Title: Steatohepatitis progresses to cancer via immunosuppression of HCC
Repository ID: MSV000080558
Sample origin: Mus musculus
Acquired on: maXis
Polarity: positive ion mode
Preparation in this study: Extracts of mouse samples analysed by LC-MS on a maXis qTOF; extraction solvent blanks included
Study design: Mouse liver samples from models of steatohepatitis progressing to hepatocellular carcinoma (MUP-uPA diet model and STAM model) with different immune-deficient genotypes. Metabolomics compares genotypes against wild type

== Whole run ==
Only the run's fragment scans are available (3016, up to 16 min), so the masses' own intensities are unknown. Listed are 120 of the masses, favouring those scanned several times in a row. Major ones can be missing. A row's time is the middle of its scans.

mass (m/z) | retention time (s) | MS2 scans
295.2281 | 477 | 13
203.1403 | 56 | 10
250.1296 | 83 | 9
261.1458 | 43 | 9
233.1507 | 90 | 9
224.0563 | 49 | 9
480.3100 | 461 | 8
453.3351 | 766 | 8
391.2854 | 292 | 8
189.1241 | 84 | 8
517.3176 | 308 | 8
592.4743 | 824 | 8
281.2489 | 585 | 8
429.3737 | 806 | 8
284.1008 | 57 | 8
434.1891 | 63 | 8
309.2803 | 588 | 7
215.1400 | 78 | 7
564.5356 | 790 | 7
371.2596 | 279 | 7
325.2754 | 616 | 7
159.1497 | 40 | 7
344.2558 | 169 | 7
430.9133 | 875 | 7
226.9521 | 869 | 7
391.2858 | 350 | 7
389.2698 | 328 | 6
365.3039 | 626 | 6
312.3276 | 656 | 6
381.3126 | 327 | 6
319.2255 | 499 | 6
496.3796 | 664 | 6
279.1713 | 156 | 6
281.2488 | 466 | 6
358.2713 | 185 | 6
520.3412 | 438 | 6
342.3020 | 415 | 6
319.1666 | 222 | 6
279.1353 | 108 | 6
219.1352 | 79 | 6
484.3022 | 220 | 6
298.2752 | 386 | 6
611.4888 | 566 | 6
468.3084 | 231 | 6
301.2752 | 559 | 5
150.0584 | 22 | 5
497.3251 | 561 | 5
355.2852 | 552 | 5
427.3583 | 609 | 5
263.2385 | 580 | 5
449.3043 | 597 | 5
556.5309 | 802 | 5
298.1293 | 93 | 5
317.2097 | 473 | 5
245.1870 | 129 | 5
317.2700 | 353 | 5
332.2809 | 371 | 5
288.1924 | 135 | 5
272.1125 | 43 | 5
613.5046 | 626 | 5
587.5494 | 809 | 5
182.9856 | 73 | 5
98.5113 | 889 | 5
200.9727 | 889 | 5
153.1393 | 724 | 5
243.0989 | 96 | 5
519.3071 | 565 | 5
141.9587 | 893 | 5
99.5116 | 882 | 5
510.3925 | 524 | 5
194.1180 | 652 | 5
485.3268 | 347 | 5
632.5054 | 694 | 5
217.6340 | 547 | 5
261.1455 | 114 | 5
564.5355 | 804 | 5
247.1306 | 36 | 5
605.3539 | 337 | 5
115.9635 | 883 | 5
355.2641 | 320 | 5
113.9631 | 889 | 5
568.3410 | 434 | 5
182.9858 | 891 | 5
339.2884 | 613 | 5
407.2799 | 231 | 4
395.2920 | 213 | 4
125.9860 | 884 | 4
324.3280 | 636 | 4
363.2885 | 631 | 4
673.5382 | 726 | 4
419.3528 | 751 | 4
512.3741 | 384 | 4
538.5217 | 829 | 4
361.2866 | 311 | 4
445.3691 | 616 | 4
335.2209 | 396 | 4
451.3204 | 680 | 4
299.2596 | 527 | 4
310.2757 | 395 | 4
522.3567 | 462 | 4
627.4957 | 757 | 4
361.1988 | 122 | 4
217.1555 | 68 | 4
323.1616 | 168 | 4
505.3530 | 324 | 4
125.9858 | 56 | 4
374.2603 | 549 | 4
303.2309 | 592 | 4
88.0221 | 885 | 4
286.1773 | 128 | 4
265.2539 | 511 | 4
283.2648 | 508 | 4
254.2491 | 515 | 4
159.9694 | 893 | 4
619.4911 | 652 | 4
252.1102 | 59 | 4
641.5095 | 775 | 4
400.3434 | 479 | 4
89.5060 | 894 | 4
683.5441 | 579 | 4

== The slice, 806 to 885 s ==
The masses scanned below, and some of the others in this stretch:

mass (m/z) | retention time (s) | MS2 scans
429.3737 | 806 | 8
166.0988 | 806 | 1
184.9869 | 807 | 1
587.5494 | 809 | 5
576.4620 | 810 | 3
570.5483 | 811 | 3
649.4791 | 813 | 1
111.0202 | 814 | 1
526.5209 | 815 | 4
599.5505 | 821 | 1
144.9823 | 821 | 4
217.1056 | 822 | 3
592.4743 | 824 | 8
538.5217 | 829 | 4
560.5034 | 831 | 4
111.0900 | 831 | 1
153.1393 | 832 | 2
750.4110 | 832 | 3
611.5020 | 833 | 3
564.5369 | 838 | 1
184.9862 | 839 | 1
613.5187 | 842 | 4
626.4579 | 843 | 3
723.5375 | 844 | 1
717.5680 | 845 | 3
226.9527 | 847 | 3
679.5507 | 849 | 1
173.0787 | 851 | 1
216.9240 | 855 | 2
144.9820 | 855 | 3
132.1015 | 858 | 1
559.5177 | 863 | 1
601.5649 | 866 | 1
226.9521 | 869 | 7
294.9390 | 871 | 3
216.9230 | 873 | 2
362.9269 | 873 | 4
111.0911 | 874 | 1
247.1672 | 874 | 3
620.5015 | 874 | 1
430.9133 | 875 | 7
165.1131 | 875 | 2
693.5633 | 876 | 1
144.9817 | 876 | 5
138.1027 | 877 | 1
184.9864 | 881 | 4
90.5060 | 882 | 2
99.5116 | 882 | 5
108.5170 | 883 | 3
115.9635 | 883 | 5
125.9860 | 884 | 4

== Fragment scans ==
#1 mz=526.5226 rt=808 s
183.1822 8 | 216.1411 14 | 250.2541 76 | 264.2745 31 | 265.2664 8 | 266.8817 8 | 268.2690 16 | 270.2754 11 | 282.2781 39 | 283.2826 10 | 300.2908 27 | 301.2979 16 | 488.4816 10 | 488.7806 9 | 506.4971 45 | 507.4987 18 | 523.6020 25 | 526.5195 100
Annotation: Ion formula probably C33H68NO3+. This scan alone may not settle the call.

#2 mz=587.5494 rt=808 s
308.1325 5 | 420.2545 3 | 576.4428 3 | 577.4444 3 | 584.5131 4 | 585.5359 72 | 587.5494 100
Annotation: The ion is C36H72N2NaO2+. This ion alone may not settle the call.

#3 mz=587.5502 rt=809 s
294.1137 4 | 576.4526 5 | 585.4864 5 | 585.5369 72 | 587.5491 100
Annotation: The ion is C36H72N2NaO2+. This ion alone may not settle the call.

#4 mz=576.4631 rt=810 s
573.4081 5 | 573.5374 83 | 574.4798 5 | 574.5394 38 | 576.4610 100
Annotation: Ion formula probably C33H63NNaO5+. This ion alone may not settle the call. Much of the strong signal is not assigned to this ion.

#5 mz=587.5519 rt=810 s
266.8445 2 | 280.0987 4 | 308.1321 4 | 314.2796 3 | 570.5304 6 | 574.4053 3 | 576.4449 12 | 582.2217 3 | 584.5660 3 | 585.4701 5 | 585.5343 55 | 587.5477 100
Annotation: The ion is C36H72N2NaO2+. This ion alone may not settle the call.

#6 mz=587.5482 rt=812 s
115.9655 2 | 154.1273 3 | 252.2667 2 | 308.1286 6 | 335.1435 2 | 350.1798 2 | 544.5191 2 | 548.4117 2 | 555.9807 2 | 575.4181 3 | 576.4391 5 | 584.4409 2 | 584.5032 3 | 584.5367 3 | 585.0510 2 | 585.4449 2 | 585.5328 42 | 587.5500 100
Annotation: Ion formula probably C36H72N2NaO2+. This ion alone may not settle the call.

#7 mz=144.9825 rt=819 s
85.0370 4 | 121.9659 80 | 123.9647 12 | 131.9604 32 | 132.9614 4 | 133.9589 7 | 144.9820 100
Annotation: Likely inorganic or metal-containing ion. Confidence 0.80.

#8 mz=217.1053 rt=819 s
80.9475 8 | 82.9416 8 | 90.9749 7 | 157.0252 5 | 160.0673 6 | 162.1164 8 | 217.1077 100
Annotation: Likely inorganic or metal-containing ion. This scan alone may not settle the call. Confidence 0.78.

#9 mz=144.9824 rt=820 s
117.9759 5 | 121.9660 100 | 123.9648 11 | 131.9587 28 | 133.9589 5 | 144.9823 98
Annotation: Likely inorganic or metal-containing ion. Confidence 0.80.

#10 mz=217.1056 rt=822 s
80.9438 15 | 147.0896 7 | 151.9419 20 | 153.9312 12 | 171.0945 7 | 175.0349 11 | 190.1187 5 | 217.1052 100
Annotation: Likely inorganic or metal-containing ion. This scan alone may not settle the call. Confidence 0.78.

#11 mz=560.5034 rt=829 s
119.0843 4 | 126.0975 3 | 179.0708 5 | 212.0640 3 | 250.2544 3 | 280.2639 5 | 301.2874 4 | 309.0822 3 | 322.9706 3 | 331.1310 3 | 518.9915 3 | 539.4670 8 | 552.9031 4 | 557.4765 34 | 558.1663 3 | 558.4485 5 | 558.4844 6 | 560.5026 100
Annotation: The ion is C36H66NO3+. This scan alone may not settle the call.

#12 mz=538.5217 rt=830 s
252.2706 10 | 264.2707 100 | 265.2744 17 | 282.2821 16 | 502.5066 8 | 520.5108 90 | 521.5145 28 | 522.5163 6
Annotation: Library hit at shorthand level: Cer 18:1;O2/16:0 | C34H67NO3 | [M+H]+. Compound class: ceramide.
Annotated peaks:
  520.5108: C34H66NO2+ loss of H2O

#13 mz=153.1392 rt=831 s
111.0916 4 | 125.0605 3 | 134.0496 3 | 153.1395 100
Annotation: The ion is C9H17N2+.

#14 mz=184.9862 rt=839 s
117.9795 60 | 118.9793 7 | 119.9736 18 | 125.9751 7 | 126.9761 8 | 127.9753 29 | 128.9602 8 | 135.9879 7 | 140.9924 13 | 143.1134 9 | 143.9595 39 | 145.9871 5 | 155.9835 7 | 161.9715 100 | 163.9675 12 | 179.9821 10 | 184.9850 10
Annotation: Likely inorganic or metal-containing ion. Confidence 0.80.

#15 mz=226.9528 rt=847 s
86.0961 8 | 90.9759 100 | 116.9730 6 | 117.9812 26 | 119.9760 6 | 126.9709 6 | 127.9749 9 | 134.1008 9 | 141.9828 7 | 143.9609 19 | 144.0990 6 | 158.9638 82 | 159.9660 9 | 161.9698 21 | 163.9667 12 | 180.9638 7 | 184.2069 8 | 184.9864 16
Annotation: Likely salt cluster ion. Confidence 0.80.

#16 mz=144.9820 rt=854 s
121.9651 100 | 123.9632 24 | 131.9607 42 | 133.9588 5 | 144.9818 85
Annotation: Likely inorganic or metal-containing ion. Confidence 0.80.

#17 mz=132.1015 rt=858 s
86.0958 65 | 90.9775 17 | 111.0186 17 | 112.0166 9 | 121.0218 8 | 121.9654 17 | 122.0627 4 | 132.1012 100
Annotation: The ion is C6H14NO2+. This scan alone may not settle the call.

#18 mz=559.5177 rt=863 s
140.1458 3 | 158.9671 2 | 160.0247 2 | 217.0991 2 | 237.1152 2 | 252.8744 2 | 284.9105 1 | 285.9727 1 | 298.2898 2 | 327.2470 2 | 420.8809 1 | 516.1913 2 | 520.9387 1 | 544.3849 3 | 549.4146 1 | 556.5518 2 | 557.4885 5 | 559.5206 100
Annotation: The ion is C34H68N2NaO2+. This ion alone may not settle the call.

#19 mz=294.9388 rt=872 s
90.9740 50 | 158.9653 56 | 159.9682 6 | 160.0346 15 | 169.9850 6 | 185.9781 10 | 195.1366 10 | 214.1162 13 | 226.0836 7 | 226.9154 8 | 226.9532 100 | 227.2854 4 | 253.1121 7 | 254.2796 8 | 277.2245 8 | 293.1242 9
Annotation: Likely salt cluster ion. Confidence 0.80.

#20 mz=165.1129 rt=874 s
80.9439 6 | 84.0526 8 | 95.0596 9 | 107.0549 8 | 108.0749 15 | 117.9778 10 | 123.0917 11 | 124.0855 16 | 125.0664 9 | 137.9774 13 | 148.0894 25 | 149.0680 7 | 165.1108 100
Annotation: Low-mass fragments fit 123.0917 C7H11N2+, 95.0596 C5H7N2+.

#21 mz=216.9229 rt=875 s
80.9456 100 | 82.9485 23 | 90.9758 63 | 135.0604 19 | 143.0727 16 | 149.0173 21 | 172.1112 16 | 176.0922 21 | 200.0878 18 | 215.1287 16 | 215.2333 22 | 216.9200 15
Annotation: Reads as salt cluster ion (C2O2ClF3Na3+). Confidence 0.97.

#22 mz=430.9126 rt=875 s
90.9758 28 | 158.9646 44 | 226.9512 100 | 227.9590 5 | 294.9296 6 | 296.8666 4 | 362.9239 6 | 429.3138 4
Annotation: Likely salt cluster ion. Confidence 0.80.

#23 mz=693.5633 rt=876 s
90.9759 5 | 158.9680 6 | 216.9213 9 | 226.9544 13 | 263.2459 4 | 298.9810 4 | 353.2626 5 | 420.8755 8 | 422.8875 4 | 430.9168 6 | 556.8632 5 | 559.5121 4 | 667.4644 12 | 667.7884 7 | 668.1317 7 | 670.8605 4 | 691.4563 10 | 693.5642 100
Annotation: Likely inorganic or metal-containing ion. Confidence 0.65.

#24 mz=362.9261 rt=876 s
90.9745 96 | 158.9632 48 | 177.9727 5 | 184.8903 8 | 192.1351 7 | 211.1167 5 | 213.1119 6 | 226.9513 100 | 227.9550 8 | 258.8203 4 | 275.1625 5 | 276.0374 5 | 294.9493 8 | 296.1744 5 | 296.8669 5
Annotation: Likely salt cluster ion. Confidence 0.80.

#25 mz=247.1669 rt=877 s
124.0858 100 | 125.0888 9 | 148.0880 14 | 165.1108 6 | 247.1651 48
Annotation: Ion formula probably C12H19N6+. This scan alone may not settle the call.

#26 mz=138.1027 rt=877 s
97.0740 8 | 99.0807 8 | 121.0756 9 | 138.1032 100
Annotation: The ion is C7H12N3+.

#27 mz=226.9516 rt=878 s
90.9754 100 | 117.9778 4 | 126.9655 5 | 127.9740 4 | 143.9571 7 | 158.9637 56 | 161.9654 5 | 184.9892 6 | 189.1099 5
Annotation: Likely salt cluster ion. Confidence 0.80.

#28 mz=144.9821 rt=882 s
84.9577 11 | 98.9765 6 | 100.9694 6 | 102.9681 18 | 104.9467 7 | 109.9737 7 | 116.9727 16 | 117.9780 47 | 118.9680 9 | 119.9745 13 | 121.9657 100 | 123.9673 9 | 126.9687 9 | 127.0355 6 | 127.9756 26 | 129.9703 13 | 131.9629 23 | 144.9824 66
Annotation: Likely inorganic or metal-containing ion. Confidence 0.80.

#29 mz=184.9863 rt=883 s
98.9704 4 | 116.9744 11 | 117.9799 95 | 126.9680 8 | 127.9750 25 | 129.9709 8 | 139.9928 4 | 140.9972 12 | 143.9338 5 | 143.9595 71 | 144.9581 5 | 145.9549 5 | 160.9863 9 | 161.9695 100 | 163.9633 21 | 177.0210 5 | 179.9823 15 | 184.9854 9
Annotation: Likely inorganic or metal-containing ion. Confidence 0.80.

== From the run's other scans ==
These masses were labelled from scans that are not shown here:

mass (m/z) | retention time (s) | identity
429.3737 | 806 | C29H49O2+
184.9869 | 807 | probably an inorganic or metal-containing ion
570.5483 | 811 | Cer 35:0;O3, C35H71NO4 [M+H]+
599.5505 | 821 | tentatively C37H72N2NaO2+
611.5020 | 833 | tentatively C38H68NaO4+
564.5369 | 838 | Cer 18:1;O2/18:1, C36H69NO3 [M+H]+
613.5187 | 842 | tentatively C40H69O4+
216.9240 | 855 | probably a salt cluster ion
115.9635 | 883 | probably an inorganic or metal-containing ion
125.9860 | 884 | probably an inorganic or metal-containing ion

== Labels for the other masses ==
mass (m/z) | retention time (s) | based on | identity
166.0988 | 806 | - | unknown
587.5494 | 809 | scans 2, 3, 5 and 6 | probably C36H72N2NaO2+
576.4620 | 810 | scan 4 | tentatively C33H63NNaO5+ (the spectrum may be mixed)
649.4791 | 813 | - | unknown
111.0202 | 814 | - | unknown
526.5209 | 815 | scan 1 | tentatively C33H68NO3+
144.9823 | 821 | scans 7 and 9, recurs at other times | probably an inorganic or metal-containing ion (perhaps background, or a peak's tail)
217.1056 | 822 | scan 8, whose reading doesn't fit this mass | unknown
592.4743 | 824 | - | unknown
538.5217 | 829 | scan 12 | putatively Cer 18:1;O2/16:0, C34H67NO3 [M+H]+
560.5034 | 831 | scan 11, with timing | probably C36H66NO3+, though it may just be [M+Na]+ of the molecule that gives 538.5217 (putatively Cer 18:1;O2/16:0)
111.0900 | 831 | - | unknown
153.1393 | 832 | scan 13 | probably C9H17N2+
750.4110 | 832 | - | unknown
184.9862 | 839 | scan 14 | probably an inorganic or metal-containing ion
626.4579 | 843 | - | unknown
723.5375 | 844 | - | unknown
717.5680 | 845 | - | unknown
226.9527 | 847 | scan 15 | probably a salt cluster ion
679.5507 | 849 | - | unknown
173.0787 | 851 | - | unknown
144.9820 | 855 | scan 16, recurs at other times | probably an inorganic or metal-containing ion (perhaps background, or a peak's tail)
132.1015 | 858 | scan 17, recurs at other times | probably C6H14NO2+ (perhaps background, or a peak's tail)
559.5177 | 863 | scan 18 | probably C34H68N2NaO2+
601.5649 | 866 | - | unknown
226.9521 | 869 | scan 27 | probably a salt cluster ion
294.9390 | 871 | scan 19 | probably a salt cluster ion
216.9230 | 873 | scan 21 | probably a salt cluster ion
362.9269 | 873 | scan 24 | probably a salt cluster ion
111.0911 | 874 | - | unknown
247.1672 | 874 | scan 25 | tentatively C12H19N6+
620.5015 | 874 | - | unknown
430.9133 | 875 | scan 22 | probably a salt cluster ion
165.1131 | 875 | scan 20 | unknown
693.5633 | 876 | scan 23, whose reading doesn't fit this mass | unknown
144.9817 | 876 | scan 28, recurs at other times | probably an inorganic or metal-containing ion (perhaps background, or a peak's tail)
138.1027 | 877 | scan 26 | probably C7H12N3+
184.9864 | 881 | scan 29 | probably an inorganic or metal-containing ion
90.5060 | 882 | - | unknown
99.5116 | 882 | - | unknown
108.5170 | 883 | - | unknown